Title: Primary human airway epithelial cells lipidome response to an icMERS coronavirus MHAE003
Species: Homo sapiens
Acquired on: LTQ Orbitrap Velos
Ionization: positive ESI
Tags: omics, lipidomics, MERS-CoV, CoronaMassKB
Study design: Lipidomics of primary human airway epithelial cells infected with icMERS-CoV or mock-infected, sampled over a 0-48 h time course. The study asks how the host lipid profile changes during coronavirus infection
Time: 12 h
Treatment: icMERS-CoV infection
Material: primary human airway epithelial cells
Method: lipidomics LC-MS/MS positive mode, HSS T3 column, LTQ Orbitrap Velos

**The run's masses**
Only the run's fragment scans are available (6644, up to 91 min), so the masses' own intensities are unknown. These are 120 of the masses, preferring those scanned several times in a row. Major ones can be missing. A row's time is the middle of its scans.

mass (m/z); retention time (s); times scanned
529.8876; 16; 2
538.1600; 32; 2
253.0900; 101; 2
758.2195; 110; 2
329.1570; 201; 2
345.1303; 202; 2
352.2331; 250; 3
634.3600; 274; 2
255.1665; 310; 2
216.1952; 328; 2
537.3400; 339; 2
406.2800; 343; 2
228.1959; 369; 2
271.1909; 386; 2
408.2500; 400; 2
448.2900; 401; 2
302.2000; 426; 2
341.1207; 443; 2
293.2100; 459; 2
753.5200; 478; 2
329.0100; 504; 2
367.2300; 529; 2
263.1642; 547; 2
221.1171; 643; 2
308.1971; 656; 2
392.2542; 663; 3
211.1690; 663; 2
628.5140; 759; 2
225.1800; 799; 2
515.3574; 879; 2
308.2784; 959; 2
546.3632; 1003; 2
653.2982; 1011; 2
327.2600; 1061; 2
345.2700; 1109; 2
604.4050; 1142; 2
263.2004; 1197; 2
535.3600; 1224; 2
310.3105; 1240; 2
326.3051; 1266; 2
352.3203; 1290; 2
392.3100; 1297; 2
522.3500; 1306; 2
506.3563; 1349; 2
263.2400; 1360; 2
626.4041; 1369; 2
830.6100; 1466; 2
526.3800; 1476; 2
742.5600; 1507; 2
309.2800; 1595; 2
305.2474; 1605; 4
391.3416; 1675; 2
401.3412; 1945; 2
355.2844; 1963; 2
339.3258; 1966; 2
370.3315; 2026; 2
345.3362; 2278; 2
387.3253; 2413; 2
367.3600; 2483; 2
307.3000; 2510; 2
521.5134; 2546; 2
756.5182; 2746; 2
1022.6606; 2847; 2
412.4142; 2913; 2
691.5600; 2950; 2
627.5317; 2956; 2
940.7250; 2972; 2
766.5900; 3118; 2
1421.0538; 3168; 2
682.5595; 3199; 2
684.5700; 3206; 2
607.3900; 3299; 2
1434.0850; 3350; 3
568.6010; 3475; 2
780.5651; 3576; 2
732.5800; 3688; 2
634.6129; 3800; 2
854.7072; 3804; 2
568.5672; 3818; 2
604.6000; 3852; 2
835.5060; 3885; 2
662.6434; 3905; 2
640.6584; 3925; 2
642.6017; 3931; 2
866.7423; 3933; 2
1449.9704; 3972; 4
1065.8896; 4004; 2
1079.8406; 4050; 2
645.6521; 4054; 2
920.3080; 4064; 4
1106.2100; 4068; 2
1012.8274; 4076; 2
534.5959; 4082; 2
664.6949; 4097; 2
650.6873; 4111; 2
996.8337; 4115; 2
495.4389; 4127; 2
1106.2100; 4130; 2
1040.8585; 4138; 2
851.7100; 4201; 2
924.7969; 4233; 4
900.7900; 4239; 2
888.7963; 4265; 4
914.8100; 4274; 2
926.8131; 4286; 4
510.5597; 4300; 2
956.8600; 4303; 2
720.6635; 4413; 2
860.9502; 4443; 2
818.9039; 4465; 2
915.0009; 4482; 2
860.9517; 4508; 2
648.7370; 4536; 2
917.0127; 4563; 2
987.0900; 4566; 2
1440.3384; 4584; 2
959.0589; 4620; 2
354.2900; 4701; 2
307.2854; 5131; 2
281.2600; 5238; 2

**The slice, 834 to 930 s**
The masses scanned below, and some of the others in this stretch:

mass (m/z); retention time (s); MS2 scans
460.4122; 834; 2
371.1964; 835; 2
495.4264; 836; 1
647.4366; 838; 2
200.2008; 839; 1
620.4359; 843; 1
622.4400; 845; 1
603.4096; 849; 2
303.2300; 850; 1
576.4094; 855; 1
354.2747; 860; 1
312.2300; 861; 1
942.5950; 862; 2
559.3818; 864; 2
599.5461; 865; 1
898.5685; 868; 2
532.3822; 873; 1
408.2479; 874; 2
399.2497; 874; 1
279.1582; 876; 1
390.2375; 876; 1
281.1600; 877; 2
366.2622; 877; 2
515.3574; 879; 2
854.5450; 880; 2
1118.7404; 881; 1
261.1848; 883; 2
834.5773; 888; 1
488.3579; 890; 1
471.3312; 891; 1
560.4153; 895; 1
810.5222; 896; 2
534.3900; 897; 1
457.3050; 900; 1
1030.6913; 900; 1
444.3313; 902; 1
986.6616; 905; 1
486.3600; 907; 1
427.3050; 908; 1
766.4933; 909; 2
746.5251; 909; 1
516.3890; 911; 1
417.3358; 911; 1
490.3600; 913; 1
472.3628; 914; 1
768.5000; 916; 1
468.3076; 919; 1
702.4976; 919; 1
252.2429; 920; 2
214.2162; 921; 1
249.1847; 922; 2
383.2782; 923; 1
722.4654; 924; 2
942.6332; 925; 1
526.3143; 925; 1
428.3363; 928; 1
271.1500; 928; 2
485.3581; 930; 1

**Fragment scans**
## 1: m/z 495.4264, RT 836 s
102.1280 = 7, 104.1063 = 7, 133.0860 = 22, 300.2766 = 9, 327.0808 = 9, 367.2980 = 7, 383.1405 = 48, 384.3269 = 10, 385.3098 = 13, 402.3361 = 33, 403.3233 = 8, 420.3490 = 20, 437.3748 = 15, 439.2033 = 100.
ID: By mass alone: 104.1063 C5H14NO+, 102.1280 C6H16N+. No formula scored well. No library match.

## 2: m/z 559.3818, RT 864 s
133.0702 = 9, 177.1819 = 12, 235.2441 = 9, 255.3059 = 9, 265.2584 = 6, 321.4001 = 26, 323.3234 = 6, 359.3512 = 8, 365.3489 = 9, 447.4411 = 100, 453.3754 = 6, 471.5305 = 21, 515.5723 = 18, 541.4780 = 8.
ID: Composition C30H55O9+; not identified further. A better scan would help confirm this. Much of the strong signal is not assigned to this ion.

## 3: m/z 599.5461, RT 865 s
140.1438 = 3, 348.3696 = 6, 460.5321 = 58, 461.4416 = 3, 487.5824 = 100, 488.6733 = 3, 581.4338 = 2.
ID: Reads as inorganic or metal-containing ion. (p = 0.65)

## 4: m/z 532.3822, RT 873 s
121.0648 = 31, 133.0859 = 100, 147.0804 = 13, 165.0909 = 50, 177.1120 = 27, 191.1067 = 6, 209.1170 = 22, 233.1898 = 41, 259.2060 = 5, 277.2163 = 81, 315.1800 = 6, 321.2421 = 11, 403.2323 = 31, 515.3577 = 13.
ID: [M+NH4]+ of C28H50O8, probably CC(C)(C)CC(C)(C)c1ccc(OCCOCCOCCOCCOCCOCCOCCO)cc1. (p = 0.74). Likely class: Benzene and substituted derivatives.
Chance of each structure for C28H50O8 [M+NH4]+: 0.74 CC(C)(C)CC(C)(C)c1ccc(OCCOCCOCCOCCOCCOCCOCCO)cc1; 0.26 none of these
Peak assignments: 121.0648 C8H9O+; 147.0804 C10H11O+; 165.0909 C10H13O2+; 191.1067 C12H15O2+; 209.1170 C12H17O3+; 233.1898 C16H25O+ (piece *CCOc1ccc(C(C)(C)CC(C)(C)C)cc1); 259.2060 C18H27O+; 277.2163 C18H29O2+ (piece *CCOCCOc1ccc(C(C)(C)CC(C)(C)C)cc1); 315.1800 C16H27O6+; 403.2323 C20H35O8+ (piece *c1ccc(OCCOCCOCCOCCOCCOCCOCCO)cc1); 515.3577 C28H51O8+

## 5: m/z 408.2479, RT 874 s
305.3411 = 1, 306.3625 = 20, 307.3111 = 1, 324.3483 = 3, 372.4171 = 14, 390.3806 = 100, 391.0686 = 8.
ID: Ion formula probably C21H34N3O5+. A better scan would help confirm this. Much of the strong signal is not assigned to this ion.

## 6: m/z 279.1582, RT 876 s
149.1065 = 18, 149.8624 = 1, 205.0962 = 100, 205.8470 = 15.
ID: Ion formula probably C16H23O4+. Another ion of the same compound would help confirm this. Much of the strong signal is not assigned to this ion.

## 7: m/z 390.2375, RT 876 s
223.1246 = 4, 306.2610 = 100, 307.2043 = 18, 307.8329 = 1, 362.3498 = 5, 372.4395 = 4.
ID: Ion formula probably C21H32N3O4+. Another ion of the same compound would help confirm this. Much of the strong signal is not assigned to this ion.

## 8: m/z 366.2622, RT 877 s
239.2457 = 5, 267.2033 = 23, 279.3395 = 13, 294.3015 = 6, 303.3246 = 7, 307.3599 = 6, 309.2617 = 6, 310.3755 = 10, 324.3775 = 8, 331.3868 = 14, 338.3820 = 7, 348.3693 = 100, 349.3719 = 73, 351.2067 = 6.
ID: Ion formula probably C21H36NO4+. A better scan would help confirm this. Much of the strong signal is not assigned to this ion.

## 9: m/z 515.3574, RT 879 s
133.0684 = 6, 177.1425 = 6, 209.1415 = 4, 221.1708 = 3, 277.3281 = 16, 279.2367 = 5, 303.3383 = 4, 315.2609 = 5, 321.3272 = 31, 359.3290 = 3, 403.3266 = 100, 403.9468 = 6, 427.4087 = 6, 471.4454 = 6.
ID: Composition C28H51O8+; not identified further. A better scan would help confirm this.

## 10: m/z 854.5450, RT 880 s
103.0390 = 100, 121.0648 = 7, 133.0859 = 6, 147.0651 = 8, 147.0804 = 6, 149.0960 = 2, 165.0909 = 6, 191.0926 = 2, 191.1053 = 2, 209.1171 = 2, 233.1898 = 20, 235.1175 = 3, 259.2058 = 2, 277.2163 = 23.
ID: Tentatively CCCCCCCCc1ccc(OCCOCCOCCOCCOCCOCCOCCOCCOCCOCCOCCOCCOCCOCC(=O)O)cc1 or a related isomer (C42H76O16, [M+NH4]+). (p = 0.51).
Peak assignments: 103.0390 C4H7O3+; 121.0648 C8H9O+; 133.0859 C6H13O3+; 147.0651 C6H11O4+; 147.0804 C10H11O+; 165.0909 C10H13O2+; 233.1898 C16H25O+; 277.2163 C18H29O2+

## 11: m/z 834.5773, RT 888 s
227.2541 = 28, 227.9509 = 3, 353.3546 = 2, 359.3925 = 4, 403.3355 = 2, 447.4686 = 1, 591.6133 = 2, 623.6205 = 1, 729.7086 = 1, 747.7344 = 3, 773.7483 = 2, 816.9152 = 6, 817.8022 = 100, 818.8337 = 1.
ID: Ion formula probably C40H84NO16+. A better scan would help confirm this. Much of the strong signal is not assigned to this ion.

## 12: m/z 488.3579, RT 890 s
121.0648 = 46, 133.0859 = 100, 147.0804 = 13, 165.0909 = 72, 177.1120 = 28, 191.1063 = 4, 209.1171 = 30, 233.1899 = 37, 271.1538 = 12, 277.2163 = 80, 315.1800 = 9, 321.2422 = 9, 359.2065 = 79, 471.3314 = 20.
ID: [M+NH4]+ of C26H46O7, probably CC(C)(C)CC(C)(C)c1ccc(OCCOCCOCCOCCOCCOCCO)cc1. (p = 0.73). Likely class: Benzene and substituted derivatives.
Chance of each structure for C26H46O7 [M+NH4]+: 0.73 CC(C)(C)CC(C)(C)c1ccc(OCCOCCOCCOCCOCCOCCO)cc1; 0.27 none of these
Peak assignments: 121.0648 C8H9O+; 147.0804 C10H11O+; 165.0909 C10H13O2+; 191.1063 C12H15O2+; 209.1171 C12H17O3+; 233.1899 C16H25O+ (piece *CCOc1ccc(C(C)(C)CC(C)(C)C)cc1); 271.1538 C14H23O5+; 315.1800 C16H27O6+; 359.2065 C18H31O7+ (piece *c1ccc(OCCOCCOCCOCCOCCOCCO)cc1); 471.3314 C26H47O7+

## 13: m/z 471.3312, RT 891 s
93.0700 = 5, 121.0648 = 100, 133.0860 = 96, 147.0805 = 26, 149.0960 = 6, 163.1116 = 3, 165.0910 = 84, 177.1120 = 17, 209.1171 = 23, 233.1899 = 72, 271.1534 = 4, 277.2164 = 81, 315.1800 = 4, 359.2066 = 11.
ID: Elutes with scan 12, and together they fit one molecule, C26H46O7, as [M+NH4]+ there and [M+H]+ here. [M+H]+ of C26H46O7; best candidate, uncertain: CC(C)(C)CC(C)(C)c1ccc(OCCOCCOCCOCCOCCOCCO)cc1. (p = 0.67). Likely class: Benzene and substituted derivatives.
Chance of each structure for C26H46O7 [M+H]+: 0.67 CC(C)(C)CC(C)(C)c1ccc(OCCOCCOCCOCCOCCOCCO)cc1; 0.33 none of these
Peak assignments: 93.0700 C7H9+; 121.0648 C8H9O+; 147.0805 C10H11O+; 149.0960 C10H13O+; 165.0910 C10H13O2+; 209.1171 C12H17O3+; 233.1899 C16H25O+; 271.1534 C14H23O5+; 277.2164 C18H29O2+; 315.1800 C16H27O6+; 359.2066 C18H31O7+

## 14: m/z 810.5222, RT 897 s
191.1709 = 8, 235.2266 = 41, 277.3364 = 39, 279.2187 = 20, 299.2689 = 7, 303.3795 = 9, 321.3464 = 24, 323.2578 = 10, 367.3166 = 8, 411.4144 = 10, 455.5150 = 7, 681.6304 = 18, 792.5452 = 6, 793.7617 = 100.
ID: Composition C40H76NO15+; not identified further. A better scan would help confirm this. Much of the strong signal is not assigned to this ion.

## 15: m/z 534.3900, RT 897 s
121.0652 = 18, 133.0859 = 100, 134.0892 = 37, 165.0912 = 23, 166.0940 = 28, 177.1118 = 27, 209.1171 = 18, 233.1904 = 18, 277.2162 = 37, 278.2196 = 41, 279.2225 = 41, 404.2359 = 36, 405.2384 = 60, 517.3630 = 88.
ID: Losses from the precursor: NH3 to 517.3630. By mass alone: 121.0652 C8H9O+. No formula scored well. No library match.

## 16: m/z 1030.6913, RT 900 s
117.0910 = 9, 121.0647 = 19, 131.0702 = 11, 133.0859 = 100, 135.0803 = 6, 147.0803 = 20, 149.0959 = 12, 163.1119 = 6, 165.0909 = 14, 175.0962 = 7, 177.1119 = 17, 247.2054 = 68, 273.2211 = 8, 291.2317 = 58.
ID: [M+NH4]+ of C51H96O19; best candidate, uncertain: CCCCCCCCCc1ccc(OCCOCCOCCOCCOCCOCCOCCOCCOCCOCCOCCOCCOCCOCCOCCOCCOCCOCCO)cc1. (p = 0.68).
Chance of each structure for C51H96O19 [M+NH4]+: 0.68 CCCCCCCCCc1ccc(OCCOCCOCCOCCOCCOCCOCCOCCOCCOCCOCCOCCOCCOCCOCCOCCOCCOCCO)cc1; 0.32 none of these
Peak assignments: 117.0910 C6H13O2+; 121.0647 C8H9O+; 131.0702 C6H11O3+; 133.0859 C6H13O3+; 135.0803 C9H11O+; 147.0803 C10H11O+; 149.0959 C10H13O+; 163.1119 C11H15O+; 165.0909 C10H13O2+; 175.0962 C8H15O4+; 177.1119 C8H17O4+; 247.2054 C17H27O+; 273.2211 C19H29O+; 291.2317 C19H31O2+

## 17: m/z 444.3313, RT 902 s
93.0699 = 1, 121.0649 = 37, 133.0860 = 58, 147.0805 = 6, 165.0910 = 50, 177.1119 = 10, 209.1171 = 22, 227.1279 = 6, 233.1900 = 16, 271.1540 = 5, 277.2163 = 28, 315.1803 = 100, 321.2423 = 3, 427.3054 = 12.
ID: [M+NH4]+ of C24H42O6, probably CC(C)(C)CC(C)(C)c1ccc(OCCOCCOCCOCCOCCO)cc1. (p = 0.71). Likely class: Benzene and substituted derivatives.
Chance of each structure for C24H42O6 [M+NH4]+: 0.71 CC(C)(C)CC(C)(C)c1ccc(OCCOCCOCCOCCOCCO)cc1; 0.04 CCCCCC(C)(C)c1ccc(OCCOCCOCCOCCOCCO)cc1; 0.25 none of these
Peak assignments: 121.0649 C8H9O+; 147.0805 C10H11O+; 165.0910 C10H13O2+; 209.1171 C12H17O3+; 227.1279 C12H19O4+; 233.1900 C16H25O+ (piece *CCOc1ccc(C(C)(C)CC(C)(C)C)cc1); 271.1540 C14H23O5+; 315.1803 C16H27O6+ (piece *c1ccc(OCCOCCOCCOCCOCCO)cc1); 427.3054 C24H43O6+

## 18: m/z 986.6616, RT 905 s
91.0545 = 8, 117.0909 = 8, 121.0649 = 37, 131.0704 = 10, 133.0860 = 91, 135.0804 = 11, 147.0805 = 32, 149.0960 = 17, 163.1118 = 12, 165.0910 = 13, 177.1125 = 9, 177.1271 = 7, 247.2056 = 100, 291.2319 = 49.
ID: [M+NH4]+ of C49H92O18; best candidate, uncertain: CCCCCCCCCc1ccc(OCCOCCOCCOCCOCCOCCOCCOCCOCCOCCOCCOCCOCCOCCOCCOCCOCCO)cc1. (p = 0.60).
Chance of each structure for C49H92O18 [M+NH4]+: 0.60 CCCCCCCCCc1ccc(OCCOCCOCCOCCOCCOCCOCCOCCOCCOCCOCCOCCOCCOCCOCCOCCOCCO)cc1; 0.40 none of these
Peak assignments: 91.0545 C7H7+; 117.0909 C6H13O2+; 121.0649 C8H9O+; 131.0704 C6H11O3+; 133.0860 C6H13O3+; 135.0804 C9H11O+; 147.0805 C10H11O+; 149.0960 C10H13O+; 163.1118 C11H15O+; 165.0910 C10H13O2+; 177.1125 C8H17O4+; 177.1271 C12H17O+; 247.2056 C17H27O+; 291.2319 C19H31O2+

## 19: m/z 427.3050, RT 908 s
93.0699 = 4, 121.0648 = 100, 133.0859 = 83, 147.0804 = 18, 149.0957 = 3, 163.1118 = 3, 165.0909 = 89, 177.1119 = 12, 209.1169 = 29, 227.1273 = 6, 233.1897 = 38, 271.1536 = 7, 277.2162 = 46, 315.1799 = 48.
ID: [M+H]+ of C24H42O6; best candidate, uncertain: CC(C)(C)CC(C)(C)c1ccc(OCCOCCOCCOCCOCCO)cc1. (p = 0.69). Likely class: Benzene and substituted derivatives.
Chance of each structure for C24H42O6 [M+H]+: 0.69 CC(C)(C)CC(C)(C)c1ccc(OCCOCCOCCOCCOCCO)cc1; 0.04 CCCCCC(C)(C)c1ccc(OCCOCCOCCOCCOCCO)cc1; 0.27 none of these
Peak assignments: 121.0648 C8H9O+; 147.0804 C10H11O+; 165.0909 C10H13O2+; 209.1169 C12H17O3+; 227.1273 C12H19O4+; 233.1897 C16H25O+; 271.1536 C14H23O5+; 277.2162 C18H29O2+; 315.1799 C16H27O6+

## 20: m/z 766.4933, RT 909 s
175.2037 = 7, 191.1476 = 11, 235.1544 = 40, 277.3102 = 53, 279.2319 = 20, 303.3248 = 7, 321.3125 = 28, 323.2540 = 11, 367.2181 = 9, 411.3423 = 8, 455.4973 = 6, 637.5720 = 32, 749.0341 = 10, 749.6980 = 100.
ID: Composition C38H72NO14+; not identified further. A better scan would help confirm this. Much of the strong signal is not assigned to this ion.

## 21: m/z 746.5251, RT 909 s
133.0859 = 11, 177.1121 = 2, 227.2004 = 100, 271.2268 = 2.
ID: Tentatively CCCCCCCCCCCC(=O)OCCOCCOCCOCCOCCOCCOCCOCCOCCOCCOCCOCCO or a related isomer (C36H72O14, [M+NH4]+). (p = 0.51). Likely class: Fatty Acyls.
Peak assignments: 133.0859 C6H13O3+; 227.2004 C14H27O2+

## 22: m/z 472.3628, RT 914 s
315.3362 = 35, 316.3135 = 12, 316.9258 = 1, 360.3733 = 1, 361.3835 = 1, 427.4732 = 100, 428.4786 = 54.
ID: Ion formula probably C26H50NO6+. A better scan would help confirm this. Much of the strong signal is not assigned to this ion.

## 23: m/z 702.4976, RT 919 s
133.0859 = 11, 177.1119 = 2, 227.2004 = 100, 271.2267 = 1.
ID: Likely CCCCCCCCCCCC(=O)OCCOCCOCCOCCOCCOCCOCCOCCOCCOCCOCCO or a close isomer (C34H68O13, [M+NH4]+). (p = 0.75). Likely class: Fatty Acyls.
Peak assignments: 133.0859 C6H13O3+; 227.2004 C14H27O2+

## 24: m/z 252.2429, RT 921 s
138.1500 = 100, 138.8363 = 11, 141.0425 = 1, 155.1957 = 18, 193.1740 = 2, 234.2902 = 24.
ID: Composition C15H30N3+; not identified further. A better scan would help confirm this. Much of the strong signal is not assigned to this ion.

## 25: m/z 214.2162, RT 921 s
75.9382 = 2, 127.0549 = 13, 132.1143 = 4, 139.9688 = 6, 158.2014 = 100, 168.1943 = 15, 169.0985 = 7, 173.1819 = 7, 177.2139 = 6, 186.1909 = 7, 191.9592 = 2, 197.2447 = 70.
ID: Ion formula probably C13H28NO+. A better scan would help confirm this.

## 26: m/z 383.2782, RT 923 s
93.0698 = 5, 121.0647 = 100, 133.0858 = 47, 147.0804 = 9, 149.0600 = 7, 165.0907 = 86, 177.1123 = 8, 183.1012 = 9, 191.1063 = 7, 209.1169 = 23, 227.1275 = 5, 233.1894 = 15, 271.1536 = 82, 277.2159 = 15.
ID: [M+H]+ of C22H38O5, probably Triton X-45(n=4), CC(C)(C)CC(C)(C)c1ccc(OCCOCCOCCOCCO)cc1. (p = 0.75). Likely class: Benzene and substituted derivatives.
Chance of each structure for C22H38O5 [M+H]+: 0.75 Triton X-45(n=4), CC(C)(C)CC(C)(C)c1ccc(OCCOCCOCCOCCO)cc1; 0.25 none of these
Peak assignments: 93.0698 C7H9+; 121.0647 C8H9O+; 147.0804 C10H11O+; 149.0600 C9H9O2+; 165.0907 C10H13O2+; 183.1012 C10H15O3+; 191.1063 C12H15O2+; 209.1169 C12H17O3+; 227.1275 C12H19O4+; 233.1894 C16H25O+ (piece *CCOc1ccc(C(C)(C)CC(C)(C)C)cc1); 271.1536 C14H23O5+ (piece *c1ccc(OCCOCCOCCOCCO)cc1); 277.2159 C18H29O2+ (piece *CCOCCOc1ccc(C(C)(C)CC(C)(C)C)cc1)

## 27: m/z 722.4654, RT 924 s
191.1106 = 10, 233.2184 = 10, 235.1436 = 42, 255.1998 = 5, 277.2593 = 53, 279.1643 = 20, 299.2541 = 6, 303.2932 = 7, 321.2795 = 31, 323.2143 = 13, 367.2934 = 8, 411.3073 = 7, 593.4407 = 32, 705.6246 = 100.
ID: Composition C36H68NO13+; not identified further. A better scan would help confirm this. Much of the strong signal is not assigned to this ion.

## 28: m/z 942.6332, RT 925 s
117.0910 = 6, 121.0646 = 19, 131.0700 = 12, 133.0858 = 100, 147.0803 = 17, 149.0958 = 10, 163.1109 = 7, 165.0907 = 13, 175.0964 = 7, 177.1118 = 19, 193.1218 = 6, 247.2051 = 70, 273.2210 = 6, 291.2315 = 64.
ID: Tentatively CCCCCCCCCc1ccc(OCCOCCOCCOCCOCCOCCOCCOCCOCCOCCOCCOCCOCCOCCOCCOCCO)cc1 or a related isomer (C47H88O17, [M+NH4]+). (p = 0.51).
Chance of each structure for C47H88O17 [M+NH4]+: 0.19 CCCCCCCCCc1ccc(OCCOCCOCCOCCOCCOCCOCCOCCOCCOCCOCCOCCOCCOCCOCCOCCO)cc1; 0.05 CCCCCC(C)(CC)c1ccc(OCCOCCOCCOCCOCCOCCOCCOCCOCCOCCOCCOCCOCCOCCOCCOCCO)cc1; 0.04 CCCCCCC(C)(C)c1ccc(OCCOCCOCCOCCOCCOCCOCCOCCOCCOCCOCCOCCOCCOCCOCCOCCO)cc1; 0.03 CCCC(C)(CC(C)C)c1ccc(OCCOCCOCCOCCOCCOCCOCCOCCOCCOCCOCCOCCOCCOCCOCCOCCO)cc1; 0.69 none of these
Peak assignments: 117.0910 C6H13O2+; 121.0646 C8H9O+; 131.0700 C6H11O3+; 133.0858 C6H13O3+; 147.0803 C10H11O+; 149.0958 C10H13O+; 163.1109 C11H15O+; 165.0907 C10H13O2+; 175.0964 C8H15O4+; 177.1118 C8H17O4+; 193.1218 C12H17O2+; 247.2051 C17H27O+; 273.2210 C19H29O+; 291.2315 C19H31O2+

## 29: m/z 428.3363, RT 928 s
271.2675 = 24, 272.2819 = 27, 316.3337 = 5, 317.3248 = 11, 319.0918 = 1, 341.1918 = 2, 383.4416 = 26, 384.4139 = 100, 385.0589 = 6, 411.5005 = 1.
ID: Composition C24H46NO5+; not identified further. A better scan would help confirm this. Much of the strong signal is not assigned to this ion.

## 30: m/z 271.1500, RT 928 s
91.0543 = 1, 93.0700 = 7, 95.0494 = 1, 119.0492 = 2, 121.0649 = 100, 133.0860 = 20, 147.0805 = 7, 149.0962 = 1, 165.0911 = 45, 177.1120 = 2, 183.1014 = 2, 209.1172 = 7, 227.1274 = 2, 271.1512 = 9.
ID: By mass alone: 93.0700 C7H9+. Tentative formulas, best first: C12H24NaO5+ 0.08. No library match.

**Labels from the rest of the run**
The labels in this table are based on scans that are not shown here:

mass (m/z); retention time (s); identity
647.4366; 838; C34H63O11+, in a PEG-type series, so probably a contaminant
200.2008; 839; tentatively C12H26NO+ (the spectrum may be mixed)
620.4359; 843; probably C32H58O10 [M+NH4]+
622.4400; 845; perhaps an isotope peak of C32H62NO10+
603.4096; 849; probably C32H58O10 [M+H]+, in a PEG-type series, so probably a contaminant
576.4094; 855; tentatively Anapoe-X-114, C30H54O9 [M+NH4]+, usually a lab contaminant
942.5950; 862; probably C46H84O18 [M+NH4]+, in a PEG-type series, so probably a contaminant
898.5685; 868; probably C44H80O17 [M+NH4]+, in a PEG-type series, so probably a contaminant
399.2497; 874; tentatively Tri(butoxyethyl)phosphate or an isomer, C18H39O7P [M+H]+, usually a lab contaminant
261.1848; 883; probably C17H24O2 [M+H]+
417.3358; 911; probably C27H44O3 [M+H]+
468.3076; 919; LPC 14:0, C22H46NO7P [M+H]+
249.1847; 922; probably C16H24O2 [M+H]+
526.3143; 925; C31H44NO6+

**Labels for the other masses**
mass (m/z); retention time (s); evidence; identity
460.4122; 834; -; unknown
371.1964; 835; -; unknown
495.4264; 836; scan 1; unknown
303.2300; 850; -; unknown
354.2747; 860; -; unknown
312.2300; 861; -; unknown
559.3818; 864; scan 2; probably C30H55O9+ (the spectrum may be mixed), in a PEG-type series, so probably a contaminant
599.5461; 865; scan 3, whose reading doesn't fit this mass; unknown
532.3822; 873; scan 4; likely CC(C)(C)CC(C)(C)c1ccc(OCCOCCOCCOCCOCCOCCOCCO)cc1, C28H50O8 [M+NH4]+, usually a lab contaminant
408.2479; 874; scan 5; tentatively C21H34N3O5+ (the spectrum may be mixed)
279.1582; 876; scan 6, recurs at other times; tentatively C16H23O4+ (the spectrum may be mixed) (perhaps background, or a peak's tail)
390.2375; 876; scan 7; tentatively C21H32N3O4+ (the spectrum may be mixed)
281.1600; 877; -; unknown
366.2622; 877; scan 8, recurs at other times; tentatively C21H36NO4+ (the spectrum may be mixed) (perhaps background, or a peak's tail)
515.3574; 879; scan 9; probably C28H51O8+, in a PEG-type series, so probably a contaminant
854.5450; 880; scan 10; tentatively CCCCCCCCc1ccc(OCCOCCOCCOCCOCCOCCOCCOCCOCCOCCOCCOCCOCCOCC(=O)O)cc1 or an isomer, C42H76O16 [M+NH4]+, usually a lab contaminant
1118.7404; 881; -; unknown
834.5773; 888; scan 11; tentatively C40H84NO16+ (the spectrum may be mixed)
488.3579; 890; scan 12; likely CC(C)(C)CC(C)(C)c1ccc(OCCOCCOCCOCCOCCOCCO)cc1, C26H46O7 [M+NH4]+, usually a lab contaminant
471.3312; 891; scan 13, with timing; probably [M+H]+ of the molecule that gives 488.3579 (C26H46O7), usually a lab contaminant
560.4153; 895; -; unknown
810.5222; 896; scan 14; probably C40H76NO15+ (the spectrum may be mixed), in a PEG-type series, so probably a contaminant
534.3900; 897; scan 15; unknown
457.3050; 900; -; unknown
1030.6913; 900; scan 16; tentatively CCCCCCCCCc1ccc(OCCOCCOCCOCCOCCOCCOCCOCCOCCOCCOCCOCCOCCOCCOCCOCCOCCOCCO)cc1, C51H96O19 [M+NH4]+, usually a lab contaminant
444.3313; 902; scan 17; likely CC(C)(C)CC(C)(C)c1ccc(OCCOCCOCCOCCOCCO)cc1, C24H42O6 [M+NH4]+, usually a lab contaminant
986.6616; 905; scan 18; tentatively CCCCCCCCCc1ccc(OCCOCCOCCOCCOCCOCCOCCOCCOCCOCCOCCOCCOCCOCCOCCOCCOCCO)cc1, C49H92O18 [M+NH4]+, usually a lab contaminant
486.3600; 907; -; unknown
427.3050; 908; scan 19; tentatively CC(C)(C)CC(C)(C)c1ccc(OCCOCCOCCOCCOCCO)cc1, C24H42O6 [M+H]+, usually a lab contaminant
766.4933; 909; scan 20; probably C38H72NO14+ (the spectrum may be mixed), in a PEG-type series, so probably a contaminant
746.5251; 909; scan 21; tentatively CCCCCCCCCCCC(=O)OCCOCCOCCOCCOCCOCCOCCOCCOCCOCCOCCOCCO or an isomer, C36H72O14 [M+NH4]+, usually a lab contaminant
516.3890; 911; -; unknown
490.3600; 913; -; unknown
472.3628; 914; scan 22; tentatively C26H50NO6+ (the spectrum may be mixed)
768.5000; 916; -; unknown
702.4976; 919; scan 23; likely CCCCCCCCCCCC(=O)OCCOCCOCCOCCOCCOCCOCCOCCOCCOCCOCCO or an isomer, C34H68O13 [M+NH4]+, usually a lab contaminant
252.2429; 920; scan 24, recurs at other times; probably C15H30N3+ (the spectrum may be mixed) (perhaps background, or a peak's tail)
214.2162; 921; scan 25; tentatively C13H28NO+
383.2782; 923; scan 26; likely Triton X-45(n=4), C22H38O5 [M+H]+, usually a lab contaminant
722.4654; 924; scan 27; probably C36H68NO13+ (the spectrum may be mixed), in a PEG-type series, so probably a contaminant
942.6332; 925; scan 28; tentatively CCCCCCCCCc1ccc(OCCOCCOCCOCCOCCOCCOCCOCCOCCOCCOCCOCCOCCOCCOCCOCCO)cc1 or an isomer, C47H88O17 [M+NH4]+, usually a lab contaminant
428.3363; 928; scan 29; probably C24H46NO5+ (the spectrum may be mixed)
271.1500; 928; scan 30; unknown
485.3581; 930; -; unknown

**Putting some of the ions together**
- At 890 s, 2 masses probably come from one molecule, likely CC(C)(C)CC(C)(C)c1ccc(OCCOCCOCCOCCOCCOCCO)cc1 (C26H46O7), usually a lab contaminant: 488.3579 [M+NH4]+ and 471.3312 [M+H]+.